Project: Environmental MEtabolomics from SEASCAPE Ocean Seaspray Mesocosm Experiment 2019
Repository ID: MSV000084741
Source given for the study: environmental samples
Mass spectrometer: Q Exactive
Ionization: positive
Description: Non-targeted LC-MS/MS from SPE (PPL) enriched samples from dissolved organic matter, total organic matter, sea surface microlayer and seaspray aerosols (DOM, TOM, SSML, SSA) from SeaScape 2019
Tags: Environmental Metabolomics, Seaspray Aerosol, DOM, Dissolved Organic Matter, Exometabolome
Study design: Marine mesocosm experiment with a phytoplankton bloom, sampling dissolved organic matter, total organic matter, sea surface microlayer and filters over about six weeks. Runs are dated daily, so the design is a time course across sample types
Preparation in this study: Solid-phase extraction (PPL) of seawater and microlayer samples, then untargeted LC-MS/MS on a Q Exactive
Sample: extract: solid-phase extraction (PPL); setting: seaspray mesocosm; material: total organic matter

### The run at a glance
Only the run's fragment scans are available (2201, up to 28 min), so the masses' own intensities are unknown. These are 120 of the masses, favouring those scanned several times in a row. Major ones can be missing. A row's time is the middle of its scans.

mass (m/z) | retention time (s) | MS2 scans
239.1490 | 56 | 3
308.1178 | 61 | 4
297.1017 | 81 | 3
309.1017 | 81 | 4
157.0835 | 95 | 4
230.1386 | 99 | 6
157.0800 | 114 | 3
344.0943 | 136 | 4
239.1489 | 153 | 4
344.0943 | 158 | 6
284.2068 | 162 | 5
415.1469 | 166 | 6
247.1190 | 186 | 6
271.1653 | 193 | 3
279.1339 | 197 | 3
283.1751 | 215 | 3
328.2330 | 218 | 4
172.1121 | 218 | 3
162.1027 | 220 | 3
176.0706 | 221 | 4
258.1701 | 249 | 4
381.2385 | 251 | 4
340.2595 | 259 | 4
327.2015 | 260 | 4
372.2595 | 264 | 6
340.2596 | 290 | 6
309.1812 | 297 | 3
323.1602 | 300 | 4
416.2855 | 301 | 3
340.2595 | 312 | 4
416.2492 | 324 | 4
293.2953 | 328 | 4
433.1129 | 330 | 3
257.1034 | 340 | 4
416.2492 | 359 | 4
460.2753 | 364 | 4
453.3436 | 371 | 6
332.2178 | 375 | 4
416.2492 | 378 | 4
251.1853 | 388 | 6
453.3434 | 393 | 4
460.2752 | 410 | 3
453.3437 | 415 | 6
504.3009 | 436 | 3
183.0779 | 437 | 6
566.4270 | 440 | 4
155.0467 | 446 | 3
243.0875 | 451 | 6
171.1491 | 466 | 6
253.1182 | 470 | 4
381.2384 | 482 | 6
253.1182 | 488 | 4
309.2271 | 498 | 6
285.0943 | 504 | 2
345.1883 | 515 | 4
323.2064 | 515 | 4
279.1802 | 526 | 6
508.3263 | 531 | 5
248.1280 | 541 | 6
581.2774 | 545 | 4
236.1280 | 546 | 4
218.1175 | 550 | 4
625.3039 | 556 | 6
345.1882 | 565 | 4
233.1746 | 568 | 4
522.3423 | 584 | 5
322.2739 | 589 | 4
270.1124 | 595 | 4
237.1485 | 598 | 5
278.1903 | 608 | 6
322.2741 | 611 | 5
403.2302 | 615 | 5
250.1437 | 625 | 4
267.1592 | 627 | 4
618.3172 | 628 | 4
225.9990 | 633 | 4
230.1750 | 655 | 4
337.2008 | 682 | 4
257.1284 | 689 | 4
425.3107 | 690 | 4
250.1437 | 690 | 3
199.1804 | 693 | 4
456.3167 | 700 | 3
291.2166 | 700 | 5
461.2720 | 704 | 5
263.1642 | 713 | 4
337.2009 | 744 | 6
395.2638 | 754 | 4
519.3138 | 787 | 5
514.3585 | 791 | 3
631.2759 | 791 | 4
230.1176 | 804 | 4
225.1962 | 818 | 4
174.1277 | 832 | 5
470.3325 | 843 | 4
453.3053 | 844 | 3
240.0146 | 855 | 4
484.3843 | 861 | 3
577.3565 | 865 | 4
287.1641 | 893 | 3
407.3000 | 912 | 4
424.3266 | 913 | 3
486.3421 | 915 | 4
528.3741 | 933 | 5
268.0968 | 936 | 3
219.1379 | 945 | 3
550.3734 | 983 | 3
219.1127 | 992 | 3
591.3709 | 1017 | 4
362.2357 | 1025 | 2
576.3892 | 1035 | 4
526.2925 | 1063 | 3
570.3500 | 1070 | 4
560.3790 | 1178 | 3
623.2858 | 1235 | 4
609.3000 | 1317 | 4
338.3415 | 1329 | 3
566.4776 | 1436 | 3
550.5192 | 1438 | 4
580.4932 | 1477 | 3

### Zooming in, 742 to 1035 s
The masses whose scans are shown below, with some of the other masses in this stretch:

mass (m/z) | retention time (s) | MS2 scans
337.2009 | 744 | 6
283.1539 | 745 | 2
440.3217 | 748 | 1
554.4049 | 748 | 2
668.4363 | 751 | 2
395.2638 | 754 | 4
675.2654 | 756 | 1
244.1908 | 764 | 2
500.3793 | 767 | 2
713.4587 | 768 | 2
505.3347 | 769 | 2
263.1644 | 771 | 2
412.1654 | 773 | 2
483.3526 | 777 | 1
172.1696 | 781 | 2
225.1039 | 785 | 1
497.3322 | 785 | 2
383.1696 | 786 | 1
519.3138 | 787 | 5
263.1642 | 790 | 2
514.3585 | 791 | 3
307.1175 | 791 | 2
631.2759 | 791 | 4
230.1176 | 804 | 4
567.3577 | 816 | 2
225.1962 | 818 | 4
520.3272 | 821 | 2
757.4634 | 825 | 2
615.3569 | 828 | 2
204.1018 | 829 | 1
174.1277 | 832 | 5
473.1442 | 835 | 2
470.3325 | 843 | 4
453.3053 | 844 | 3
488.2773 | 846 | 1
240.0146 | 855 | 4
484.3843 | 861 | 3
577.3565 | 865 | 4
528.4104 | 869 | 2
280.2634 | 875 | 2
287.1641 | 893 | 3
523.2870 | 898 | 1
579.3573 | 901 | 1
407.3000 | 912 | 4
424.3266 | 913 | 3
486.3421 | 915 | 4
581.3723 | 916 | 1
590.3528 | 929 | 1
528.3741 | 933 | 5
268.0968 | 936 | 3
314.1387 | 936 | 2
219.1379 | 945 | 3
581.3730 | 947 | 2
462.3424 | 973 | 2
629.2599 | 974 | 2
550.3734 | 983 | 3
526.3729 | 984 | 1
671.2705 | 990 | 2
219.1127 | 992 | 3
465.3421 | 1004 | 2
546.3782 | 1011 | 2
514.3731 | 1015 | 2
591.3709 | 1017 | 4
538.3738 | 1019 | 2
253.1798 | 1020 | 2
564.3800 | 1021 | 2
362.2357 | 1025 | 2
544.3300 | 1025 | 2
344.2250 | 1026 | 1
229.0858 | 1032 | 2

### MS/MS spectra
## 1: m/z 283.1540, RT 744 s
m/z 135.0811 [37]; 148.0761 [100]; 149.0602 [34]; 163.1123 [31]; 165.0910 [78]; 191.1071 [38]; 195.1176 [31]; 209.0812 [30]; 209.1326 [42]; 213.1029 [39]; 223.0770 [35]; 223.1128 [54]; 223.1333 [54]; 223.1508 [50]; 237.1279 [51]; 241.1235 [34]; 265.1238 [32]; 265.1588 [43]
Ion C15H23O5+, likely [M+H]+ of C15H22O5; structure open.

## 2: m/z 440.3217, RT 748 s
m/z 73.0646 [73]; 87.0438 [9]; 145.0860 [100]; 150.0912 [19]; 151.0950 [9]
Ion C21H46NO8+, likely [M+NH4]+ of C21H42O8; structure open.
Peak formulas, by exact mass:
  150.0912: C9H12NO+
  145.0860: C7H13O3+
  87.0438: C4H7O2+
  73.0646: C4H9O+

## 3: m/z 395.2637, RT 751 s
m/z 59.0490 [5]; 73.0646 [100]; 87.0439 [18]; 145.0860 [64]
Best ion formula, uncertain: C19H39O8+.
Peak formulas, by exact mass:
  145.0860: C7H13O3+
  87.0439: C4H7O2+
  73.0646: C4H9O+
  59.0490: C3H7O+

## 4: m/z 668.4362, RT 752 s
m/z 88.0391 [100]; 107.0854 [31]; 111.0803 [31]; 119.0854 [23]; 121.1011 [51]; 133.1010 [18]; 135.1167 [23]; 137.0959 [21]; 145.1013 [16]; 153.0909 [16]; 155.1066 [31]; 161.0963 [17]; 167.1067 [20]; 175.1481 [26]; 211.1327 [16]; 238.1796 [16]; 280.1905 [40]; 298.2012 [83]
Best ion formula, uncertain: C36H62NO10+.
Peak formulas, by exact mass:
  298.2012: C16H28NO4+
  280.1905: C16H26NO3+
  238.1796: C14H24NO2+
  211.1327: C12H19O3+
  175.1481: C13H19+
  167.1067: C10H15O2+
  161.0963: C11H13O+
  155.1066: C9H15O2+
  153.0909: C9H13O2+
  145.1013: C11H13+
  137.0959: C9H13O+
  135.1167: C10H15+
  133.1010: C10H13+
  121.1011: C9H13+
  119.0854: C9H11+
  111.0803: C7H11O+
  107.0854: C8H11+
  88.0391: C3H6NO2+

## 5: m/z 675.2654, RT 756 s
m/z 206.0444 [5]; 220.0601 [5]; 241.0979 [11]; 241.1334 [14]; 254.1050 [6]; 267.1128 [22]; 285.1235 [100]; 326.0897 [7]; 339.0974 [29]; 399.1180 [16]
Ion C35H39N4O10+, likely [M+H]+ of C35H38N4O10; structure open. Class: Tetrapyrroles and derivatives.
Peak formulas, by exact mass:
  399.1180: C20H19N2O7+
  339.0974: C18H15N2O5+
  285.1235: C16H17N2O3+
  267.1128: C16H15N2O2+
  241.1334: C15H17N2O+
  241.0979: C14H13N2O2+
  220.0601: C11H10NO4+
  206.0444: C10H8NO4+

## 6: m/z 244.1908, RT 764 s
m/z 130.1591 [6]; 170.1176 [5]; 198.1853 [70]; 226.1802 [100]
[M+H]+ of C13H25NO3; best candidate, uncertain: 5-(dibutylamino)-5-oxopentanoic acid, CCCCN(CCCC)C(=O)CCCC(=O)O.
Peak formulas, by exact mass:
  226.1802: C13H24NO2+ loss of H2O
  198.1853: C12H24NO+ loss of CH2O2
  170.1176: C9H16NO2+ loss of C4H10O
  130.1591: C8H20N+ loss of C5H6O3
Ranked candidates for C13H25NO3 [M+H]+:
  52% 5-(dibutylamino)-5-oxopentanoic acid, CCCCN(CCCC)C(=O)CCCC(=O)O
  5% 5-[bis(2-methylpropyl)amino]-5-oxopentanoic acid, CC(C)CN(CC(C)C)C(=O)CCCC(=O)O
  43% other

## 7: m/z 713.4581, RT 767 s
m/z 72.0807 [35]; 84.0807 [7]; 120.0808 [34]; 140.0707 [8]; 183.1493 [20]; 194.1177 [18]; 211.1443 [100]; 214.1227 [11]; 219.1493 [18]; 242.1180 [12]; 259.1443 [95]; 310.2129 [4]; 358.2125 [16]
Fragments with one fitting formula: 140.0707 C7H10NO2+, 120.0808 C8H10N+, 84.0807 C5H10N+, 72.0807 C4H10N+. Commonly read as 120.0808 (phenylalanine immonium), though other structures fit. Formula: undetermined. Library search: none.

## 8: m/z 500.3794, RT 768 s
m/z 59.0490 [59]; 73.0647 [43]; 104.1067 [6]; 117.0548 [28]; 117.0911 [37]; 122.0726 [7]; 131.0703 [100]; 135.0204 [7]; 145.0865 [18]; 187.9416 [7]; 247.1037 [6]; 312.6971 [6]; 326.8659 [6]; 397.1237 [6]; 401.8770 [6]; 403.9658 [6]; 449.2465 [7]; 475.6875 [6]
[M+NH4]+ of C24H50O9, probably PPG (8), CC(O)COC(C)COC(C)COC(C)COC(C)COC(C)COC(C)COC(C)CO. Class: Organooxygen compounds.
Peak formulas, by exact mass:
  145.0865: C7H13O3+
  131.0703: C6H11O3+
  117.0911: C6H13O2+
  117.0548: C5H9O3+
  73.0647: C4H9O+
  59.0490: C3H7O+
Ranked candidates for C24H50O9 [M+NH4]+:
  72% PPG (8), CC(O)COC(C)COC(C)COC(C)COC(C)COC(C)COC(C)COC(C)CO
  5% CC(O)COCC(C)OC(C)(C)OC(C)COCC(C)OC(C)(C)OC(C)COCC(C)O
  23% other

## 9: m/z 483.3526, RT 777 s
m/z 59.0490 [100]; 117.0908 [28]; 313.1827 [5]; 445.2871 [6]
[M+H]+ of C24H50O9, probably PPG (8), CC(O)COC(C)COC(C)COC(C)COC(C)COC(C)COC(C)COC(C)CO. Class: Organooxygen compounds.
Peak formulas, by exact mass:
  117.0908: C6H13O2+
  59.0490: C3H7O+
Ranked candidates for C24H50O9 [M+H]+:
  81% PPG (8), CC(O)COC(C)COC(C)COC(C)COC(C)COC(C)COC(C)COC(C)CO
  8% CC(O)COC(C)COC(C)COC(C)COCC(C)OCC(C)OCC(C)OCC(C)O
  11% other

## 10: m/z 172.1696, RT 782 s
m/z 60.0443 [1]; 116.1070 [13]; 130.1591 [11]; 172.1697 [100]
[M+H]+ of C10H21NO, probably N,N-Dibutylacetamide, CCCCN(CCCC)C(C)=O.
Peak formulas, by exact mass:
  172.1697: C10H22NO+ (precursor)
  130.1591: C8H20N+ loss of C2H2O
  116.1070: C6H14NO+ loss of C4H8
  60.0443: C2H6NO+ loss of C8H16
Ranked candidates for C10H21NO [M+H]+:
  71% N,N-Dibutylacetamide, CCCCN(CCCC)C(C)=O
  29% other

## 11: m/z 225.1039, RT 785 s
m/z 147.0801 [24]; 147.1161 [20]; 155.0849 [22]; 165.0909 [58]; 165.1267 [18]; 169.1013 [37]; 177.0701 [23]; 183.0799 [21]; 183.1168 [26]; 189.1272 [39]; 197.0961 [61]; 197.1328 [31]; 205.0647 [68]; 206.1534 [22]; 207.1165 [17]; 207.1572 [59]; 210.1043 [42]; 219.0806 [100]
Ion formula C13H18ClO+; adduct and structure open. This scan alone may not settle the call.

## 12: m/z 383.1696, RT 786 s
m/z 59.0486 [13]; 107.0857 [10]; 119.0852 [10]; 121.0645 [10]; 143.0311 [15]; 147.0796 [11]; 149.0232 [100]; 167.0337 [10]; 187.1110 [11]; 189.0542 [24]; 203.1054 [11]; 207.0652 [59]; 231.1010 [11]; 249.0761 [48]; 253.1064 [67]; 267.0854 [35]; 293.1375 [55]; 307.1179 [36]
Ion C19H27O8+, likely [M+H]+ of C19H26O8; structure open.
Peak formulas, by exact mass:
  307.1179: C16H19O6+ loss of C3H8O2
  293.1375: C16H21O5+ loss of C3H6O3
  267.0854: C13H15O6+ loss of C6H12O2
  253.1064: C13H17O5+ loss of C6H10O3
  249.0761: C13H13O5+ loss of C6H14O3
  231.1010: C14H15O3+ loss of C5H12O5
  207.0652: C11H11O4+ loss of C8H16O4
  189.0542: C11H9O3+ loss of C8H18O5
  187.1110: C13H15O+ loss of C6H12O7
  167.0337: C8H7O4+
  149.0232: C8H5O3+
  147.0796: C10H11O+
  121.0645: C8H9O+
  119.0852: C9H11+
  107.0857: C8H11+
  59.0486: C3H7O+

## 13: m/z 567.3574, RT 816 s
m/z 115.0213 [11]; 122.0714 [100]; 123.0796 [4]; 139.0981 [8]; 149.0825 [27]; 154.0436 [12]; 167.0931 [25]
Best ion formula, uncertain: C29H51N4O5S+.
Peak formulas, by exact mass:
  167.0931: C7H11N4O+
  154.0436: C6H8N3S+
  149.0825: C7H9N4+
  139.0981: C6H11N4+
  123.0796: C8H11O+
  122.0714: C6H8N3+
  115.0213: C5H7OS+

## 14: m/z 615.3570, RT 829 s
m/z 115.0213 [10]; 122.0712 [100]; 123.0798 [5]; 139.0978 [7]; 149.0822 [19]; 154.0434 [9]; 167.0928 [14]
Fragments with one fitting formula: 167.0928 C7H11N4O+, 149.0822 C7H9N4+, 139.0978 C6H11N4+, 122.0712 C6H8N3+. Formula: undetermined. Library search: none.

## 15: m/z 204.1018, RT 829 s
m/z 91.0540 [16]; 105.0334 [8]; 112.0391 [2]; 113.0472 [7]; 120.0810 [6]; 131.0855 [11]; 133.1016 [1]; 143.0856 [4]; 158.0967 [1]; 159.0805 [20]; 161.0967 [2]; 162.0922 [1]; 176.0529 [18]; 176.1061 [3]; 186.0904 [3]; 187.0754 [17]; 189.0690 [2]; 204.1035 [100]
Neutral losses: NH3 to 187.0754, H2O to 186.0904, CO to 176.1061, CH3NO to 159.0805. Fragments with one fitting formula: 158.0967 C11H12N+, 143.0856 C11H11+, 133.1016 C10H13+, 131.0855 C10H11+, 120.0810 C8H10N+, 112.0391 C5H6NO2+, 91.0540 C7H7+. Commonly read as 120.0810 (phenylalanine immonium), 91.0540 (benzyl or tropylium), though other structures fit. Formula: undetermined. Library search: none.

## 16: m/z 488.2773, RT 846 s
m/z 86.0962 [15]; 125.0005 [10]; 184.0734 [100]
Ion C24H43NO7P+, likely [M+H]+ of C24H42NO7P; structure open. Class: Glycerophospholipids.
Peak formulas, by exact mass:
  184.0734: C5H15NO4P+
  125.0005: C2H6O4P+
  86.0962: C5H12N+

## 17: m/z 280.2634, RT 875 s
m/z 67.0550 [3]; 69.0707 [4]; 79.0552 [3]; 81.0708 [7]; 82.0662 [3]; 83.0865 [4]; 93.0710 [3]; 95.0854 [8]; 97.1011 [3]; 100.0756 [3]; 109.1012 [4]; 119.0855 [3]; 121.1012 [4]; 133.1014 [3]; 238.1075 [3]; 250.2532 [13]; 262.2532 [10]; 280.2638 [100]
A weak lead: SPB 18:2;O2, C18H35NO2, [M+H-H2O]+.
Peak formulas, by exact mass:
  280.2638: C18H34NO+ (precursor)
  262.2532: C18H32N+ loss of H2O
  250.2532: C17H32N+ loss of CH2O
  133.1014: C10H13+
  121.1012: C9H13+ loss of C9H21NO
  119.0855: C9H11+
  109.1012: C8H13+ loss of C10H21NO
  100.0756: C5H10NO+ loss of C13H24
  97.1011: C7H13+ loss of C11H21NO
  95.0854: C7H11+ loss of C11H23NO
  81.0708: C6H9+ loss of C12H25NO
  69.0707: C5H9+
  67.0550: C5H7+

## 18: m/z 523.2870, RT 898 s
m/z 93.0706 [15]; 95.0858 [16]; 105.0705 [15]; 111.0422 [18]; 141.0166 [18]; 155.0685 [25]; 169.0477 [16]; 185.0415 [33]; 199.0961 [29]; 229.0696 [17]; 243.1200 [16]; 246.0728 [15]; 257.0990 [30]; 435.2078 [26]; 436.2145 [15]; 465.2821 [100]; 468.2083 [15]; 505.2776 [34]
Best ion formula, uncertain: C26H44NaO9+.
Peak formulas, by exact mass:
  505.2776: C26H42NaO8+ loss of H2O
  465.2821: C24H42NaO7+ loss of C2H2O2
  257.0990: C10H18NaO6+
  246.0728: C10H14O7+•
  243.1200: C10H20NaO5+
  199.0961: C10H15O4+
  185.0415: C6H10NaO5+
  169.0477: C6H10NaO4+
  155.0685: C6H12NaO3+
  141.0166: C4H6NaO4+
  111.0422: C4H8NaO2+
  105.0705: C8H9+
  95.0858: C7H11+
  93.0706: C7H9+

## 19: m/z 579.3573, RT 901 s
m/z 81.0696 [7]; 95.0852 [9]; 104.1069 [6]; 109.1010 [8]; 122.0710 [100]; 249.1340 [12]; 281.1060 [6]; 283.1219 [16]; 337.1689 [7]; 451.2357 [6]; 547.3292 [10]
Fragments with one fitting formula: 122.0710 C6H8N3+, 109.1010 C8H13+, 104.1069 C5H14NO+, 95.0852 C7H11+, 81.0696 C6H9+. Formula: undetermined. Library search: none.

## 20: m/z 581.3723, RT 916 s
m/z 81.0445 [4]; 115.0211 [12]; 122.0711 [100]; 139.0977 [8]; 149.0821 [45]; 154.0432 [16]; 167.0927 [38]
Fragments with one fitting formula: 167.0927 C7H11N4O+, 149.0821 C7H9N4+, 139.0977 C6H11N4+, 122.0711 C6H8N3+. Formula candidates: C30H53N4O5S+, score 0.15. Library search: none.

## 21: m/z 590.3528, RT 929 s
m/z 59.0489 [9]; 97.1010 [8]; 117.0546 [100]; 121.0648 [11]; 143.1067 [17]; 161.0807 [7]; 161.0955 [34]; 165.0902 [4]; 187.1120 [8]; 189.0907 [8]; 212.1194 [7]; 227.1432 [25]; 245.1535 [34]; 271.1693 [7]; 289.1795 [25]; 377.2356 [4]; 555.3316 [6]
Ion C29H52NO11+, likely [M+NH4]+ of C29H48O11; structure open.
Peak formulas, by exact mass:
  289.1795: C18H25O3+
  271.1693: C18H23O2+
  245.1535: C16H21O2+
  227.1432: C16H19O+
  189.0907: C12H13O2+
  187.1120: C13H15O+
  165.0902: C10H13O2+
  161.0955: C11H13O+
  161.0807: C7H13O4+
  143.1067: C8H15O2+
  121.0648: C8H9O+
  117.0546: C5H9O3+
  97.1010: C7H13+
  59.0489: C3H7O+

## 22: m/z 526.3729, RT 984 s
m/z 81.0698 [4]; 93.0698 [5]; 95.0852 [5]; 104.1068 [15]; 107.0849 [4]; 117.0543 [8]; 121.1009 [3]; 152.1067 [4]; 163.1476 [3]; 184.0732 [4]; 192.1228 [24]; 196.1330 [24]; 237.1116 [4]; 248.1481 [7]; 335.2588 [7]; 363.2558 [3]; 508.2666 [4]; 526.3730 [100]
Fragments with one fitting formula: 163.1476 C12H19+, 152.1067 C9H14NO+, 121.1009 C9H13+, 117.0543 C5H9O3+, 104.1068 C5H14NO+, 95.0852 C7H11+, 93.0698 C7H9+, 81.0698 C6H9+. Commonly read as 104.1068 (choline), though other structures fit. Formula candidates: C29H52NO7+, score 0.49. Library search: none.

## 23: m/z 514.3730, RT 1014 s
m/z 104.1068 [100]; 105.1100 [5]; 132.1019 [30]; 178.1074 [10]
Tentatively LDGCC 18:2, CCCCCC=CCC=CCCCCCCCC(=O)OCC(O)COC(OCC[N+](C)(C)C)C(=O)[O-] or a related isomer (C28H51NO7, [M+H]+).
Peak formulas, by exact mass:
  178.1074: C7H16NO4+
  132.1019: C6H14NO2+
  104.1068: C5H14NO+

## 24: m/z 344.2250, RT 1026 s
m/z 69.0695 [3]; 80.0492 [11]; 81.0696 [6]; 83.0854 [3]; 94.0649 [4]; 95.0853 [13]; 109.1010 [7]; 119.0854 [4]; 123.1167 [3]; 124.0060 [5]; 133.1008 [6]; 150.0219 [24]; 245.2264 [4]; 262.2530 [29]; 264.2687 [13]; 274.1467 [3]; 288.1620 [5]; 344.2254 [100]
Best ion formula, uncertain: C18H34NO3S+.
Peak formulas, by exact mass:
  344.2254: C18H34NO3S+ (precursor)
  288.1620: C14H26NO3S+ loss of C4H8
  274.1467: C13H24NO3S+ loss of C5H10
  264.2687: C18H34N+ loss of SO3
  262.2530: C18H32N+ loss of H2O3S
  245.2264: C18H29+
  150.0219: C4H8NO3S+ loss of C14H26
  133.1008: C10H13+
  124.0060: C2H6NO3S+
  123.1167: C9H15+
  119.0854: C9H11+
  109.1010: C8H13+
  95.0853: C7H11+
  94.0649: C6H8N+
  83.0854: C6H11+
  81.0696: C6H9+
  80.0492: C5H6N+
  69.0695: C5H9+

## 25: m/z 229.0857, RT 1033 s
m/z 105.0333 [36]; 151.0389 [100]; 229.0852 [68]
Tentatively oxybenzone, COc1ccc(C(=O)c2ccccc2)c(O)c1 or a related isomer (C14H12O3, [M+H]+).
Peak formulas, by exact mass:
  229.0852: C14H13O3+ (precursor)
  151.0389: C8H7O3+ loss of C6H6
  105.0333: C7H5O+ loss of C7H8O2
Ranked candidates for C14H12O3 [M+H]+:
  48% oxybenzone, COc1ccc(C(=O)c2ccccc2)c(O)c1
  5% (4-hydroxy-3-methoxyphenyl)-phenylmethanone, COc1cc(C(=O)c2ccccc2)ccc1O
  4% (2-hydroxy-5-methoxyphenyl)-phenylmethanone, COc1ccc(O)c(C(=O)c2ccccc2)c1
  43% other

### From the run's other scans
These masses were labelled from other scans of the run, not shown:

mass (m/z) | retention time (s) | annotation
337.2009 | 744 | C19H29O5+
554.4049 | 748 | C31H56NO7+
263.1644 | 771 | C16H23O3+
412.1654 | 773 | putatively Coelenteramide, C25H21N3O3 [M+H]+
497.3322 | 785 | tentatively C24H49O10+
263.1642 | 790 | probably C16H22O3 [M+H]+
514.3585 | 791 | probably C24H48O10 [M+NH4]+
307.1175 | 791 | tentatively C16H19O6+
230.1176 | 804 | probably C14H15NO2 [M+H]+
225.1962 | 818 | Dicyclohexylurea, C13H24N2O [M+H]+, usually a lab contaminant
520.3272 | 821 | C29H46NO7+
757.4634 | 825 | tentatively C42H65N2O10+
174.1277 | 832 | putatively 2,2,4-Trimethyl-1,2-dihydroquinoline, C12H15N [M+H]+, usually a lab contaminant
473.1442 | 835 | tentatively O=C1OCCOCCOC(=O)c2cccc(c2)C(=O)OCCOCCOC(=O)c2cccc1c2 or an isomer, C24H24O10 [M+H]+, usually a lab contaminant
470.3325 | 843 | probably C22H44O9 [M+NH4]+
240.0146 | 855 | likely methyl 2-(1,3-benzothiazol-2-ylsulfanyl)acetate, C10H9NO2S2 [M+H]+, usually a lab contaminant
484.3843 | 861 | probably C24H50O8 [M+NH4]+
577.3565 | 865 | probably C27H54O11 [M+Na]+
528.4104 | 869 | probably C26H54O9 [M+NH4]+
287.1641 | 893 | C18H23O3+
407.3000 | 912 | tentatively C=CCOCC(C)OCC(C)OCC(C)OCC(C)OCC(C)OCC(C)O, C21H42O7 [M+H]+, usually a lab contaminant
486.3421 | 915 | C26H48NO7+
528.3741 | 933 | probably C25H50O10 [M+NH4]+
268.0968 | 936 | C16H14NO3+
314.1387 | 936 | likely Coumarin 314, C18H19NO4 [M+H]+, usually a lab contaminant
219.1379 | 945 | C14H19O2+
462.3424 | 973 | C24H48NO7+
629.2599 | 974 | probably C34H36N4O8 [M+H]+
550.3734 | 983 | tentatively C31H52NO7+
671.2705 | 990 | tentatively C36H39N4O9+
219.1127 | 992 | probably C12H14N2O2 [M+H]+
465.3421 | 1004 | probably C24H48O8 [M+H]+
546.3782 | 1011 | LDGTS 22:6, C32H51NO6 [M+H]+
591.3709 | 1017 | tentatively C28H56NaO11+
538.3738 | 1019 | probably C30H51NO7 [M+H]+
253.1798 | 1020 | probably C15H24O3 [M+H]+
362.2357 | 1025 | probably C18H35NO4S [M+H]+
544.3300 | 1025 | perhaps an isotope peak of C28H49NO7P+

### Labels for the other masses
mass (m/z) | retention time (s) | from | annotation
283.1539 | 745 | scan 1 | probably C15H22O5 [M+H]+
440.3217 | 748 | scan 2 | probably C21H42O8 [M+NH4]+
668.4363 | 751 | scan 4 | tentatively C36H62NO10+
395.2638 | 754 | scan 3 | tentatively C19H39O8+
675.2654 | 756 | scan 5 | probably C35H38N4O10 [M+H]+
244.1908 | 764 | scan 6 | tentatively 5-(dibutylamino)-5-oxopentanoic acid, C13H25NO3 [M+H]+
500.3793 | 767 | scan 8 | likely PPG (8), C24H50O9 [M+NH4]+, usually a lab contaminant
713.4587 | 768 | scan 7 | unknown
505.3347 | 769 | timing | probably [M+Na]+ of the molecule that gives 500.3793 (likely PPG (8)), usually a lab contaminant
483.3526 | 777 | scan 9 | likely PPG (8), C24H50O9 [M+H]+, usually a lab contaminant
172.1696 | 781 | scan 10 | likely N,N-Dibutylacetamide, C10H21NO [M+H]+, usually a lab contaminant
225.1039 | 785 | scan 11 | probably C13H18ClO+
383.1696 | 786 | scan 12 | probably C19H26O8 [M+H]+
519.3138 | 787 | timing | probably [M+Na]+ of the molecule that gives 514.3585 (C24H48O10)
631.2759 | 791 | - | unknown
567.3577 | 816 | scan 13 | tentatively C29H51N4O5S+
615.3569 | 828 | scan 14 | unknown
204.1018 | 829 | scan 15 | unknown
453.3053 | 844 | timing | probably [M+H]+ of the molecule that gives 470.3325 (C22H44O9)
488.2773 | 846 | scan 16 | probably C24H42NO7P [M+H]+
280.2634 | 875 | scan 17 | tentatively SPB 18:2;O2, C18H35NO2 [M+H-H2O]+
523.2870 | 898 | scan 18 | tentatively C26H44NaO9+
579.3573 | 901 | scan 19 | unknown
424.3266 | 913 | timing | probably [M+NH4]+ of the molecule that gives 407.3000 (tentatively C=CCOCC(C)OCC(C)OCC(C)OCC(C)OCC(C)OCC(C)O), usually a lab contaminant
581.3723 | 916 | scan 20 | unknown
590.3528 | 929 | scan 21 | probably C29H48O11 [M+NH4]+
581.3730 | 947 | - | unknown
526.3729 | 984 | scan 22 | unknown
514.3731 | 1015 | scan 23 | tentatively LDGCC 18:2 or an isomer, C28H51NO7 [M+H]+
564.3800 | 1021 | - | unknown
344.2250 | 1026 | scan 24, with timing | probably [M+H-H2O]+ of the molecule that gives 362.2357 (C18H35NO4S)
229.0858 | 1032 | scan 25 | tentatively oxybenzone or an isomer, C14H12O3 [M+H]+

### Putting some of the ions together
- At 767 s, 2 masses probably come from one molecule, likely PPG (8) (C24H50O9), usually a lab contaminant: 500.3793 [M+NH4]+ and 505.3347 [M+Na]+.
- At 791 s, 2 masses probably come from one molecule, C24H48O10: 514.3585 [M+NH4]+ and 519.3138 [M+Na]+.
- At 843 s, 2 masses probably come from one molecule, C22H44O9: 470.3325 [M+NH4]+ and 453.3053 [M+H]+.
- At 912 s, 2 masses probably come from one molecule, tentatively C=CCOCC(C)OCC(C)OCC(C)OCC(C)OCC(C)OCC(C)O (C21H42O7), usually a lab contaminant: 407.3000 [M+H]+ and 424.3266 [M+NH4]+.
- At 1025 s, 2 masses probably come from one molecule, C18H35NO4S: 362.2357 [M+H]+ and 344.2250 [M+H-H2O]+.